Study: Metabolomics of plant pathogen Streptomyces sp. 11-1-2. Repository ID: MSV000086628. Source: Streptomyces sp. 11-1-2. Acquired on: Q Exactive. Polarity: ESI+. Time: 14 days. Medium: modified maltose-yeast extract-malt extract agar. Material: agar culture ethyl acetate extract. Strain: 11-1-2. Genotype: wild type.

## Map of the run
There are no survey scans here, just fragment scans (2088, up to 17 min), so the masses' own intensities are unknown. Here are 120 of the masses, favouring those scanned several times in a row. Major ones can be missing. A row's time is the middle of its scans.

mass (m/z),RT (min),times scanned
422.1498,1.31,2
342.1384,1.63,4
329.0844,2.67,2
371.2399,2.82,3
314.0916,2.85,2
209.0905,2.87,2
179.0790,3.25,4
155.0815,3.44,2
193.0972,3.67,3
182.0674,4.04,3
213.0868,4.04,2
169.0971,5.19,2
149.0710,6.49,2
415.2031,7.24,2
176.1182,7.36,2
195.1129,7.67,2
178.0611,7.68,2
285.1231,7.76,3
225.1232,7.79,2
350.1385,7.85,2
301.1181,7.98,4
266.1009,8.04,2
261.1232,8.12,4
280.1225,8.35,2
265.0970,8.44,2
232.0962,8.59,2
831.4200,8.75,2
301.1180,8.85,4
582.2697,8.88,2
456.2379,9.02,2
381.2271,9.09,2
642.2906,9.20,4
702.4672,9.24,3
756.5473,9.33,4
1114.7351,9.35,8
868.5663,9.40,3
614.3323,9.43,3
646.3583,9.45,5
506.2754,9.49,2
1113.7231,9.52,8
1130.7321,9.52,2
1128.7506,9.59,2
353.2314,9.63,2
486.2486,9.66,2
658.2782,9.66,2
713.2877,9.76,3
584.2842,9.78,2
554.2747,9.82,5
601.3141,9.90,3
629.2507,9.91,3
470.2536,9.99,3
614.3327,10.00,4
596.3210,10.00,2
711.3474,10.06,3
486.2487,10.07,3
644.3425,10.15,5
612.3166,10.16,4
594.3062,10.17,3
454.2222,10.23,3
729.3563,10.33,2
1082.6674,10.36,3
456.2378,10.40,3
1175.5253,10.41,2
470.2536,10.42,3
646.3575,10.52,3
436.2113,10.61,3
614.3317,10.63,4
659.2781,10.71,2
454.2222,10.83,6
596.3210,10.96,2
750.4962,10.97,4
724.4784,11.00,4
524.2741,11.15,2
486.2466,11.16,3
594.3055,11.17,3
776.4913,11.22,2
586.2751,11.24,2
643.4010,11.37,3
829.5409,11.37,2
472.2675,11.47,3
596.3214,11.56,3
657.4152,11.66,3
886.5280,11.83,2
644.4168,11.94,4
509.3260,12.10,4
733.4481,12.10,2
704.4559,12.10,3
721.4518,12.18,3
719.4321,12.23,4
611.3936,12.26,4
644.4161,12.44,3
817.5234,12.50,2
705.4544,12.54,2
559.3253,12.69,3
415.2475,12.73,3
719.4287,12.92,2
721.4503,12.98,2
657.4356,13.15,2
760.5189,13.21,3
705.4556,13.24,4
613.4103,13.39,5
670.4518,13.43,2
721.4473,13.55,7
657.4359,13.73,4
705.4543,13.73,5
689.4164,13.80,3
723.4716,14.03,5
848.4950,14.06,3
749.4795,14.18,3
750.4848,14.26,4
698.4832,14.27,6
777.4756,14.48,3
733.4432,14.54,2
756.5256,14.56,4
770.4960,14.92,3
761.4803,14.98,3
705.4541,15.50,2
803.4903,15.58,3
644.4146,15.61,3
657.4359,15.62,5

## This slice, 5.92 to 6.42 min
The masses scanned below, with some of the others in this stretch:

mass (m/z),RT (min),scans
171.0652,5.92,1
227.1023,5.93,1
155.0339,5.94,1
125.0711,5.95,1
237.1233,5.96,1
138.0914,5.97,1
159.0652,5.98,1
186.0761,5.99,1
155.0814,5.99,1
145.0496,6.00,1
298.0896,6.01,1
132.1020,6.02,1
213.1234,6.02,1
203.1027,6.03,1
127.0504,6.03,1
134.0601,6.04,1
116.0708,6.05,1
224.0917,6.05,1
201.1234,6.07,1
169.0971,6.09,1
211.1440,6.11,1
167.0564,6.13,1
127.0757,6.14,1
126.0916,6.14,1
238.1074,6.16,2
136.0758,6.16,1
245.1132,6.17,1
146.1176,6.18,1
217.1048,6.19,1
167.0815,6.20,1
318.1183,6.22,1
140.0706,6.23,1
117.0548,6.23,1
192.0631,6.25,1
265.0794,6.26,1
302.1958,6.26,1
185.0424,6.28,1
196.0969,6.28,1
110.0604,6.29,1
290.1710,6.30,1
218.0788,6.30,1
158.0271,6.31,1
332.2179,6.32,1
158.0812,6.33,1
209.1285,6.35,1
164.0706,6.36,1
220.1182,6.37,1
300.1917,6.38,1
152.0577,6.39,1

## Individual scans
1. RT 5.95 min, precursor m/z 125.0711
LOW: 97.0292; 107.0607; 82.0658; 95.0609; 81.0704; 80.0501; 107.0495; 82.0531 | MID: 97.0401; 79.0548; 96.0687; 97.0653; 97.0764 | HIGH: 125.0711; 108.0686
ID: The ion is C6H9N2O+.
Peak assignments: 80.0501 C5H6N+ loss of CH3NO | 82.0658 C5H8N+ loss of HNCO | 95.0609 C5H7N2+ loss of CH2O | 97.0401 C4H5N2O+ loss of C2H4 | 97.0764 C5H9N2+ loss of CO | 107.0607 C6H7N2+ loss of H2O | 108.0686 C6H8N2+• | 125.0711 precursor

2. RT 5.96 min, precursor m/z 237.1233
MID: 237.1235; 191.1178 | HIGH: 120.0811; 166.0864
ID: C12H17N2O3+; most likely C12H16N2O3 as [M+H]+. No structure assigned.
Peak assignments: 120.0811 C8H10N+ | 166.0864 C9H12NO2+ loss of C3H5NO | 191.1178 C11H15N2O+ loss of CH2O2 | 237.1235 precursor
Ranked candidates for C12H16N2O3 [M+H]+: Ala-phe, CC(N)C(=O)NC(Cc1ccccc1)C(=O)O 0.31 | not listed 0.69

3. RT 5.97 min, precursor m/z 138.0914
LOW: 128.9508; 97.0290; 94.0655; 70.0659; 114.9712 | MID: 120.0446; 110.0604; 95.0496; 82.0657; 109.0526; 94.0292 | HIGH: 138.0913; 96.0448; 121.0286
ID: The ion is C8H12NO+.
Peak assignments: 70.0659 C4H8N+ loss of C4H4O | 82.0657 C5H8N+ loss of C3H4O | 94.0292 C5H4NO+ loss of C3H8 | 94.0655 C6H8N+ loss of C2H4O | 95.0496 C6H7O+ loss of C2H5N | 96.0448 C5H6NO+ loss of C3H6 | 109.0526 C6H7NO+• | 110.0604 C6H8NO+ loss of C2H4 | 138.0913 precursor

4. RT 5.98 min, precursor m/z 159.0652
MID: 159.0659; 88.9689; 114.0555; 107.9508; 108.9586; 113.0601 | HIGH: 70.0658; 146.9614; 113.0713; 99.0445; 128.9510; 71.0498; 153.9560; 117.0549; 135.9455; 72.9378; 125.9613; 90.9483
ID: Mass differences fit C2H2O to 117.0549, CH2O2 to 113.0601, C2H4O2 to 99.0445. Fragments with one fitting formula: 117.0549 C5H9O3+, 114.0555 C5H8NO2+, 113.0713 C5H9N2O+, 113.0601 C6H9O2+, 99.0445 C5H7O2+.

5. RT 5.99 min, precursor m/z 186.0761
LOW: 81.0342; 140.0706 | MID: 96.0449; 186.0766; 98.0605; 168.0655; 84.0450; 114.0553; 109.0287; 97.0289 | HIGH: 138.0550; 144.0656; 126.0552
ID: The ion is C8H12NO4+.
Peak assignments: 81.0342 C5H5O+ | 84.0450 C4H6NO+ | 96.0449 C5H6NO+ loss of C3H6O3 | 97.0289 C5H5O2+ loss of C3H7NO2 | 98.0605 C5H8NO+ loss of C3H4O3 | 109.0287 C6H5O2+ loss of C2H7NO2 | 114.0553 C5H8NO2+ loss of C3H4O2 | 126.0552 C6H8NO2+ loss of C2H4O2 | 138.0550 C7H8NO2+ loss of CH4O2 | 140.0706 C7H10NO2+ loss of CH2O2 | 144.0656 C6H10NO3+ loss of C2H2O | 168.0655 C8H10NO3+ loss of H2O | 186.0766 precursor

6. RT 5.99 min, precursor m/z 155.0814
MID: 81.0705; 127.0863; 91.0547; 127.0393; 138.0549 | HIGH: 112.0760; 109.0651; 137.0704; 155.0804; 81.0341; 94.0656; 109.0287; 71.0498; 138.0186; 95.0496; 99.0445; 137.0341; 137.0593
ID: C7H11N2O2+; most likely C7H10N2O2 as [M+H]+. No structure assigned.
Peak assignments: 71.0498 C4H7O+ loss of C3H4N2O | 81.0341 C5H5O+ loss of C2H6N2O | 81.0705 C6H9+ loss of CH2N2O2 | 94.0656 C6H8N+ loss of CH3NO2 | 95.0496 C6H7O+ loss of CH4N2O | 99.0445 C5H7O2+ loss of C2H4N2 | 109.0287 C6H5O2+ loss of CH6N2 | 112.0760 C6H10NO+ loss of HNCO | 127.0863 C6H11N2O+ loss of CO | 137.0704 C7H9N2O+ loss of H2O | 138.0549 C7H8NO2+ loss of NH3 | 155.0804 precursor

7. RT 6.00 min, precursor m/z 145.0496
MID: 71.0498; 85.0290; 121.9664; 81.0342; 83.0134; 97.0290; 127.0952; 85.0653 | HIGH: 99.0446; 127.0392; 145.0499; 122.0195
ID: The ion is C6H9O4+.
Peak assignments: 71.0498 C4H7O+ loss of C2H2O3 | 81.0342 C5H5O+ loss of CH2O2 + H2O | 83.0134 C4H3O2+ loss of C2H6O2 | 85.0290 C4H5O2+ loss of C2H4O2 | 97.0290 C5H5O2+ loss of CH4O2 | 99.0446 C5H7O2+ loss of CH2O2 | 127.0392 C6H7O3+ loss of H2O | 145.0499 precursor

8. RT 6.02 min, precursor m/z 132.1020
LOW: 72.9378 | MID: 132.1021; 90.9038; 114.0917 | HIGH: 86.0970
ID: [M+H]+ of C6H13NO2; a weak lead is Leucine, CC(C)CC(N)C(=O)O or something close to it. Likely class: Carboxylic acids and derivatives.
Peak assignments: 86.0970 C5H12N+ loss of CH2O2 | 114.0917 C6H12NO+ loss of H2O | 132.1021 precursor

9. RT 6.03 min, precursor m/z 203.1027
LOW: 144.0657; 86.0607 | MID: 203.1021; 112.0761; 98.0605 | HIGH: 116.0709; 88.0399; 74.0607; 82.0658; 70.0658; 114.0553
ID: The ion is C8H15N2O4+.
Peak assignments: 70.0658 C4H8N+ | 74.0607 C3H8NO+ | 82.0658 C5H8N+ | 86.0607 C4H8NO+ | 88.0399 C3H6NO2+ | 98.0605 C5H8NO+ | 112.0761 C6H10NO+ loss of C2H5NO3 | 114.0553 C5H8NO2+ loss of C3H7NO2 | 116.0709 C5H10NO2+ loss of C3H5NO2 | 144.0657 C6H10NO3+ loss of C2H5NO | 203.1021 precursor
Ranked candidates for C8H14N2O4 [M+H]+: Ser-Pro, NC(CO)C(=O)N1CCCC1C(=O)O 0.20 | not listed 0.80

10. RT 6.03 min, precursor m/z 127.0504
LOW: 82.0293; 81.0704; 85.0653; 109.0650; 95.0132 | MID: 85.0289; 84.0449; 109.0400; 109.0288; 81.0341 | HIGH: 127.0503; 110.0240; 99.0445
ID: The ion is C5H7N2O2+.
Peak assignments: 82.0293 C4H4NO+ loss of CH3NO | 84.0449 C4H6NO+ loss of HNCO | 85.0289 C4H5O2+ loss of CH2N2 | 109.0400 C5H5N2O+ loss of H2O | 110.0240 C5H4NO2+ loss of NH3 | 127.0503 precursor

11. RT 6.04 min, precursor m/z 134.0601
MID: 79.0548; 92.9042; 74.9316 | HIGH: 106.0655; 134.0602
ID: The ion is C8H8NO+.
Peak assignments: 79.0548 C6H7+ loss of C2HNO | 106.0655 C7H8N+ loss of CO | 134.0602 precursor
Ranked candidates for C8H7NO [M+H]+: 5-hydroxyindole, Oc1ccc2[nH]ccc2c1 0.10 | 1-Benzofuran-5-amine, Nc1ccc2occc2c1 0.03 | not listed 0.87

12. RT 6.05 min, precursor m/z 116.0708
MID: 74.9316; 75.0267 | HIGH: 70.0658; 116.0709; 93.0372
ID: Likely Proline, O=C(O)C1CCCN1 or a close isomer (C5H9NO2, [M+H]+).
Peak assignments: 70.0658 C4H8N+ loss of CH2O2 | 116.0709 precursor
Ranked candidates for C5H9NO2 [M+H]+: Proline, O=C(O)C1CCCN1 0.23 | not listed 0.77

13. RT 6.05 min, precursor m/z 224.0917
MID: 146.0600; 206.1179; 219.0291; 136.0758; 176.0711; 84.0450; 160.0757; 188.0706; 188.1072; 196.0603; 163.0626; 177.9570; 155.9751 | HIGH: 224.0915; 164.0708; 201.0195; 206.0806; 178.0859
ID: The ion is C11H14NO4+.
Peak assignments: 84.0450 C4H6NO+ | 136.0758 C8H10NO+ loss of C3H4O3 | 146.0600 C9H8NO+ loss of C2H6O3 | 160.0757 C10H10NO+ loss of CH2O2 + H2O | 163.0626 C9H9NO2+• | 164.0708 C9H10NO2+ loss of C2H4O2 | 176.0711 C10H10NO2+ loss of CH4O2 | 178.0859 C10H12NO2+ loss of CH2O2 | 188.0706 C11H10NO2+ loss of 2 H2O | 196.0603 C9H10NO4+ loss of C2H4 | 206.0806 C11H12NO3+ loss of H2O | 224.0915 precursor

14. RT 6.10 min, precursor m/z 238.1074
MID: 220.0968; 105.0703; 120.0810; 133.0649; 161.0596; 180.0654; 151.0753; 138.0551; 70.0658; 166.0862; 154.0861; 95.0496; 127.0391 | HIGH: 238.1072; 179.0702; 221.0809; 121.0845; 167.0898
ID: C12H16NO4+; most likely C12H15NO4 as [M+H]+. No structure assigned.
Peak assignments: 70.0658 C4H8N+ | 95.0496 C6H7O+ | 105.0703 C8H9+ | 120.0810 C8H10N+ | 127.0391 C6H7O3+ | 133.0649 C9H9O+ | 138.0551 C7H8NO2+ | 151.0753 C9H11O2+ loss of C3H5NO2 | 154.0861 C8H12NO2+ loss of C4H4O2 | 161.0596 C10H9O2+ loss of C2H7NO2 | 166.0862 C9H12NO2+ loss of C3H4O2 | 179.0702 C10H11O3+ loss of C2H5NO | 180.0654 C9H10NO3+ loss of C3H6O | 220.0968 C12H14NO3+ loss of H2O | 221.0809 C12H13O4+ loss of NH3 | 238.1072 precursor

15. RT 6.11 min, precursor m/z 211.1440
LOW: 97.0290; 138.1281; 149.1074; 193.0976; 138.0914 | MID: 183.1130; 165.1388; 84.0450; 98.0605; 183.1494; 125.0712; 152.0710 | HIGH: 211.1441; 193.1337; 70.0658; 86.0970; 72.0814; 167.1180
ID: C11H19N2O2+; most likely C11H18N2O2 as [M+H]+. No structure assigned.
Peak assignments: 70.0658 C4H8N+ | 72.0814 C4H10N+ | 84.0450 C4H6NO+ | 86.0970 C5H12N+ | 97.0290 C5H5O2+ | 98.0605 C5H8NO+ | 125.0712 C6H9N2O+ loss of C5H10O | 138.0914 C8H12NO+ loss of C3H7NO | 138.1281 C9H16N+ loss of C2H3NO2 | 149.1074 C9H13N2+ loss of C2H6O2 | 152.0710 C8H10NO2+ loss of C3H9N | 165.1388 C10H17N2+ loss of CH2O2 | 167.1180 C9H15N2O+ loss of C2H4O | 183.1130 C9H15N2O2+ loss of C2H4 | 183.1494 C10H19N2O+ loss of CO | 193.1337 C11H17N2O+ loss of H2O | 211.1441 precursor
Ranked candidates for C11H18N2O2 [M+H]+: Cyclo(proline-leucine), CC(C)CC1NC(=O)C2CCCN2C1=O 0.44 | not listed 0.56

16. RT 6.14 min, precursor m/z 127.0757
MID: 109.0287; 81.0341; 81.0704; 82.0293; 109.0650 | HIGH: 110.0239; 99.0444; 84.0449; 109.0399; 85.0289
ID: C7H11O2+; most likely C7H10O2 as [M+H]+. No structure assigned.

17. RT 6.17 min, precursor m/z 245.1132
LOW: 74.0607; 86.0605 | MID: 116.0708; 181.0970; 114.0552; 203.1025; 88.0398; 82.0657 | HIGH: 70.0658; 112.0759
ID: C10H17N2O5+; most likely C10H16N2O5 as [M+H]+. No structure assigned.
Peak assignments: 70.0658 C4H8N+ | 74.0607 C3H8NO+ | 82.0657 C5H8N+ | 86.0605 C4H8NO+ | 88.0398 C3H6NO2+ | 112.0759 C6H10NO+ | 114.0552 C5H8NO2+ | 116.0708 C5H10NO2+ | 181.0970 C9H13N2O2+ loss of CH2O2 + H2O | 203.1025 C8H15N2O4+ loss of C2H2O
Ranked candidates for C10H16N2O5 [M+H]+: CC(=O)N1CCCC1C(=O)NC(CO)C(=O)O (in silico) 0.09 | Prolylglutamic acid, O=C(O)CCC(NC(=O)C1CCCN1)C(=O)O 0.03 | not listed 0.88

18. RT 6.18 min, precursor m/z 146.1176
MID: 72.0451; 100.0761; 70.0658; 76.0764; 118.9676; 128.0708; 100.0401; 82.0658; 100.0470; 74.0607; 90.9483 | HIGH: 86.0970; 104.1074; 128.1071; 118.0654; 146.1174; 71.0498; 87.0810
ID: The ion is C7H16NO2+.
Peak assignments: 70.0658 C4H8N+ loss of C3H8O2 | 71.0498 C4H7O+ loss of C3H9NO | 72.0451 C3H6NO+ loss of C4H10O | 74.0607 C3H8NO+ loss of C4H8O | 76.0764 C3H10NO+ loss of C4H6O | 82.0658 C5H8N+ | 86.0970 C5H12N+ loss of C2H4O2 | 87.0810 C5H11O+ loss of C2H5NO | 100.0761 C5H10NO+ loss of C2H6O | 104.1074 C5H14NO+ loss of C2H2O | 128.1071 C7H14NO+ loss of H2O | 146.1174 precursor

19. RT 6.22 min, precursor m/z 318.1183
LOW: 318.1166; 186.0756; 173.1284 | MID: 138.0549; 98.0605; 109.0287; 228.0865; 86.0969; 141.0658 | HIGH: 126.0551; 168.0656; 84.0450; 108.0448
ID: The ion is C13H20NO8+.
Peak assignments: 84.0450 C4H6NO+ | 86.0969 C5H12N+ | 98.0605 C5H8NO+ | 108.0448 C6H6NO+ | 109.0287 C6H5O2+ | 126.0551 C6H8NO2+ | 138.0549 C7H8NO2+ | 168.0656 C8H10NO3+ | 186.0756 C8H12NO4+ | 228.0865 C10H14NO5+ loss of C3H6O3 | 318.1166 precursor

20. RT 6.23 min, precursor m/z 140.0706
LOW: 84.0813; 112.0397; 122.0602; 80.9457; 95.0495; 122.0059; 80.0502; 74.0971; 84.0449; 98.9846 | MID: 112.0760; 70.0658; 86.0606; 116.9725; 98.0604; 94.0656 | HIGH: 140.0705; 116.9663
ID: The ion is C7H10NO2+.
Peak assignments: 70.0658 C4H8N+ loss of C3H2O2 | 80.0502 C5H6N+ loss of C2H4O2 | 84.0449 C4H6NO+ loss of C3H4O | 84.0813 C5H10N+ loss of C2O2 | 86.0606 C4H8NO+ loss of C3H2O | 94.0656 C6H8N+ loss of CH2O2 | 95.0495 C6H7O+ loss of CH3NO | 98.0604 C5H8NO+ loss of C2H2O | 112.0397 C5H6NO2+ loss of C2H4 | 112.0760 C6H10NO+ loss of CO | 122.0602 C7H8NO+ loss of H2O | 140.0705 precursor

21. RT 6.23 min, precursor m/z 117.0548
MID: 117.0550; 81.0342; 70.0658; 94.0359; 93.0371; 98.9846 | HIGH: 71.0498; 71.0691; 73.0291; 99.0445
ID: C5H9O3+; most likely C5H8O3 as [M+H]+. No structure assigned.
Peak assignments: 71.0498 C4H7O+ loss of CH2O2 | 73.0291 C3H5O2+ loss of C2H4O | 81.0342 C5H5O+ loss of 2 H2O | 99.0445 C5H7O2+ loss of H2O | 117.0550 precursor

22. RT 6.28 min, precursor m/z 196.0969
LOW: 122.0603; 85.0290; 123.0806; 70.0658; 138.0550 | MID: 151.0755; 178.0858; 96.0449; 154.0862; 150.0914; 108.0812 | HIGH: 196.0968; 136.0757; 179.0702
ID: C10H14NO3+; most likely C10H13NO3 as [M+H]+. No structure assigned.
Peak assignments: 70.0658 C4H8N+ | 85.0290 C4H5O2+ | 96.0449 C5H6NO+ | 108.0812 C7H10N+ loss of C3H4O3 | 122.0603 C7H8NO+ loss of C3H6O2 | 123.0806 C8H11O+ loss of C2H3NO2 | 136.0757 C8H10NO+ loss of C2H4O2 | 138.0550 C7H8NO2+ loss of C3H6O | 150.0914 C9H12NO+ loss of CH2O2 | 151.0755 C9H11O2+ loss of CH3NO | 154.0862 C8H12NO2+ loss of C2H2O | 178.0858 C10H12NO2+ loss of H2O | 179.0702 C10H11O3+ loss of NH3 | 196.0968 precursor

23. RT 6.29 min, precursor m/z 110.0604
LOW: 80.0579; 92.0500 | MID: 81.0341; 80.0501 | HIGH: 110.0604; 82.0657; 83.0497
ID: The ion is C6H8NO+.
Peak assignments: 80.0501 C5H6N+ loss of CH2O | 81.0341 C5H5O+ loss of CH3N | 82.0657 C5H8N+ loss of CO | 83.0497 C5H7O+ loss of HCN | 92.0500 C6H6N+ loss of H2O | 110.0604 precursor

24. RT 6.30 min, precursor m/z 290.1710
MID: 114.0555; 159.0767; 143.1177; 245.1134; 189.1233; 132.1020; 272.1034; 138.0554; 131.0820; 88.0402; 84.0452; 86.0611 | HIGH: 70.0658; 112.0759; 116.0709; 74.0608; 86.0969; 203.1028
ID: C12H24N3O5+; most likely C12H23N3O5 as [M+H]+. No structure assigned.
Peak assignments: 70.0658 C4H8N+ | 74.0608 C3H8NO+ | 84.0452 C4H6NO+ | 86.0611 C4H8NO+ | 86.0969 C5H12N+ | 88.0402 C3H6NO2+ | 112.0759 C6H10NO+ | 114.0555 C5H8NO2+ | 116.0709 C5H10NO2+ | 131.0820 C5H11N2O2+ | 132.1020 C6H14NO2+ | 138.0554 C7H8NO2+ | 143.1177 C7H15N2O+ | 159.0767 C6H11N2O3+ | 189.1233 C8H17N2O3+ | 203.1028 C8H15N2O4+ loss of C4H9NO | 245.1134 C10H17N2O5+ loss of C2H7N

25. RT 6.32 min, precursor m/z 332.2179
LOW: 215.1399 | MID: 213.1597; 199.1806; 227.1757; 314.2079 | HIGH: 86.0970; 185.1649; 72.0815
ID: C15H30N3O5+; most likely C15H29N3O5 as [M+H]+. No structure assigned. Likely class: Polypeptides.
Peak assignments: 72.0815 C4H10N+ | 86.0970 C5H12N+ | 185.1649 C10H21N2O+ | 199.1806 C11H23N2O+ | 213.1597 C11H21N2O2+ | 215.1399 C10H19N2O3+ | 227.1757 C12H23N2O2+ | 314.2079 C15H28N3O4+ loss of H2O
Ranked candidates for C15H29N3O5 [M+H]+: Ile-Ile-Ser, CCC(C)C(N)C(=O)NC(C(=O)NC(CO)C(=O)O)C(C)CC 0.09 | Ile-Leu-Ser, CCC(C)C(N)C(=O)NC(CC(C)C)C(=O)NC(CO)C(=O)O 0.08 | Leu-Ile-Ser, CCC(C)C(NC(=O)C(N)CC(C)C)C(=O)NC(CO)C(=O)O 0.07 | Leu-Leu-Ser, CC(C)CC(N)C(=O)NC(CC(C)C)C(=O)NC(CO)C(=O)O 0.05 | not listed 0.71

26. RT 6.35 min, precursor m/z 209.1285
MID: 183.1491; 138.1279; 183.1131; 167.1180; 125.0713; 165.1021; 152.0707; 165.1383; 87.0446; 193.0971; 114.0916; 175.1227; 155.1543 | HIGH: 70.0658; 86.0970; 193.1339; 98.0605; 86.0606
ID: The ion is C11H17N2O2+.
Peak assignments: 70.0658 C4H8N+ | 86.0606 C4H8NO+ | 86.0970 C5H12N+ | 87.0446 C4H7O2+ | 98.0605 C5H8NO+ | 114.0916 C6H12NO+ loss of C5H5NO | 125.0713 C6H9N2O+ loss of C5H8O | 138.1279 C9H16N+ loss of C2HNO2 | 152.0707 C8H10NO2+ loss of C3H7N | 165.1021 C9H13N2O+ loss of C2H4O | 165.1383 C10H17N2+ loss of CO2 | 167.1180 C9H15N2O+ loss of C2H2O | 183.1131 C9H15N2O2+ loss of C2H2 | 193.0971 C10H13N2O2+ loss of CH4

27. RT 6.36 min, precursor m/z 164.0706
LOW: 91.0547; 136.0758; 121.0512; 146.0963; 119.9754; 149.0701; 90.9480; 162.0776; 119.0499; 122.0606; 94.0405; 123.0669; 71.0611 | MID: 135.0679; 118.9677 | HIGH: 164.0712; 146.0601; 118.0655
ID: C9H10NO2+; most likely C9H9NO2 as [M+H]+. No structure assigned.
Peak assignments: 91.0547 C7H7+ loss of C2H3NO2 | 118.0655 C8H8N+ loss of CH2O2 | 119.0499 C8H7O+ loss of CH3NO | 122.0606 C7H8NO+ loss of C2H2O | 135.0679 C8H9NO+• | 136.0758 C8H10NO+ loss of CO | 146.0601 C9H8NO+ loss of H2O | 164.0712 precursor

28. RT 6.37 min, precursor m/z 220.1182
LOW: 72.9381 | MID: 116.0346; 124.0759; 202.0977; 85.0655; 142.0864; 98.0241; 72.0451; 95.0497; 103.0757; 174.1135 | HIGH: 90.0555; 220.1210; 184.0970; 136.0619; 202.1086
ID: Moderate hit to pantothenic acid, CC(C)(CO)C(O)C(=O)NCCC(=O)O; C9H17NO5 as [M+H]+. The formula is firmer than the structure.
Peak assignments: 72.0451 C3H6NO+ | 85.0655 C5H9O+ | 90.0555 C3H8NO2+ | 95.0497 C6H7O+ | 98.0241 C4H4NO2+ | 103.0757 C5H11O2+ | 116.0346 C4H6NO3+ | 124.0759 C7H10NO+ | 142.0864 C7H12NO2+ loss of C2H6O3 | 174.1135 C8H16NO3+ loss of CH2O2 | 184.0970 C9H14NO3+ loss of 2 H2O | 202.1086 C9H16NO4+ loss of H2O | 220.1210 precursor

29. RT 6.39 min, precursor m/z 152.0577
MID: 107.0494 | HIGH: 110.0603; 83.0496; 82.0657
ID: Fragments with one fitting formula: 110.0603 C6H8NO+, 107.0494 C7H7O+, 83.0496 C5H7O+, 82.0657 C5H8N+.

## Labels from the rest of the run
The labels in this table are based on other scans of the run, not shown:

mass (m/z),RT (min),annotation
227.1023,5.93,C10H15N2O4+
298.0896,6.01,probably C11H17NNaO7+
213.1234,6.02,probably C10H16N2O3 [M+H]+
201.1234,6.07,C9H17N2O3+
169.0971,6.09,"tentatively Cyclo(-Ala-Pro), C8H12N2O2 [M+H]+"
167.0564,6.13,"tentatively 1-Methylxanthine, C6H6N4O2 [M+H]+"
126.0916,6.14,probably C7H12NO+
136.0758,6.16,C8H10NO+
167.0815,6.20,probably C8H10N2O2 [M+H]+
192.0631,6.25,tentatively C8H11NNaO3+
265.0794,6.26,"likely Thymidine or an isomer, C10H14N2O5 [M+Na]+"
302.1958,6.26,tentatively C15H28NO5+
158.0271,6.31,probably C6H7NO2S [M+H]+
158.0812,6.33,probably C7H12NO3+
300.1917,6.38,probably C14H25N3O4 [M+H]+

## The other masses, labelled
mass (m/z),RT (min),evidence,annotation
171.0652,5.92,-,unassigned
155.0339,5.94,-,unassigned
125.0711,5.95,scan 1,C6H9N2O+
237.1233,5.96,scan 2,probably C12H16N2O3 [M+H]+
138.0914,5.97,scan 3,C8H12NO+
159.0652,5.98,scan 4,unassigned
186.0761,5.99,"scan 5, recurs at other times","C8H12NO4+ (perhaps background, or a peak's tail)"
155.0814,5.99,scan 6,probably C7H10N2O2 [M+H]+
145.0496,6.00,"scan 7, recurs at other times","C6H9O4+ (perhaps background, or a peak's tail)"
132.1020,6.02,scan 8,"tentatively Leucine or an isomer, C6H13NO2 [M+H]+"
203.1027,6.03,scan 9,C8H15N2O4+
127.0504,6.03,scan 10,C5H7N2O2+
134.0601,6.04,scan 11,C8H8NO+
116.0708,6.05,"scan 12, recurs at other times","likely Proline or an isomer, C5H9NO2 [M+H]+ (perhaps background, or a peak's tail)"
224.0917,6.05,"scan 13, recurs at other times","C11H14NO4+ (perhaps background, or a peak's tail)"
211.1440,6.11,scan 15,probably C11H18N2O2 [M+H]+
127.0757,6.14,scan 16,probably C7H10O2 [M+H]+
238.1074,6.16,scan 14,probably C12H15NO4 [M+H]+
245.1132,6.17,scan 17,probably C10H16N2O5 [M+H]+
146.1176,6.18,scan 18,C7H16NO2+
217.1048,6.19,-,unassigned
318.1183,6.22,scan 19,C13H20NO8+
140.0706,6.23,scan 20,C7H10NO2+
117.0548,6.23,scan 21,probably C5H8O3 [M+H]+
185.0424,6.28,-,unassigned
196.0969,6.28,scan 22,probably C10H13NO3 [M+H]+
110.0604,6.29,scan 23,C6H8NO+
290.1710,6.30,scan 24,probably C12H23N3O5 [M+H]+
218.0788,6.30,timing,probably [M+Na]+ of the molecule that gives 196.0969 (C10H13NO3)
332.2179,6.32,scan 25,probably C15H29N3O5 [M+H]+
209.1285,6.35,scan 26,C11H17N2O2+
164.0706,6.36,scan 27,probably C9H9NO2 [M+H]+
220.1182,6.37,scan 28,"tentatively pantothenic acid or an isomer, C9H17NO5 [M+H]+"
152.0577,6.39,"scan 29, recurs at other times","unassigned (perhaps background, or a peak's tail)"

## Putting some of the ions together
- At 6.28 min, 2 masses probably come from one molecule, C10H13NO3: 196.0969 [M+H]+ and 218.0788 [M+Na]+.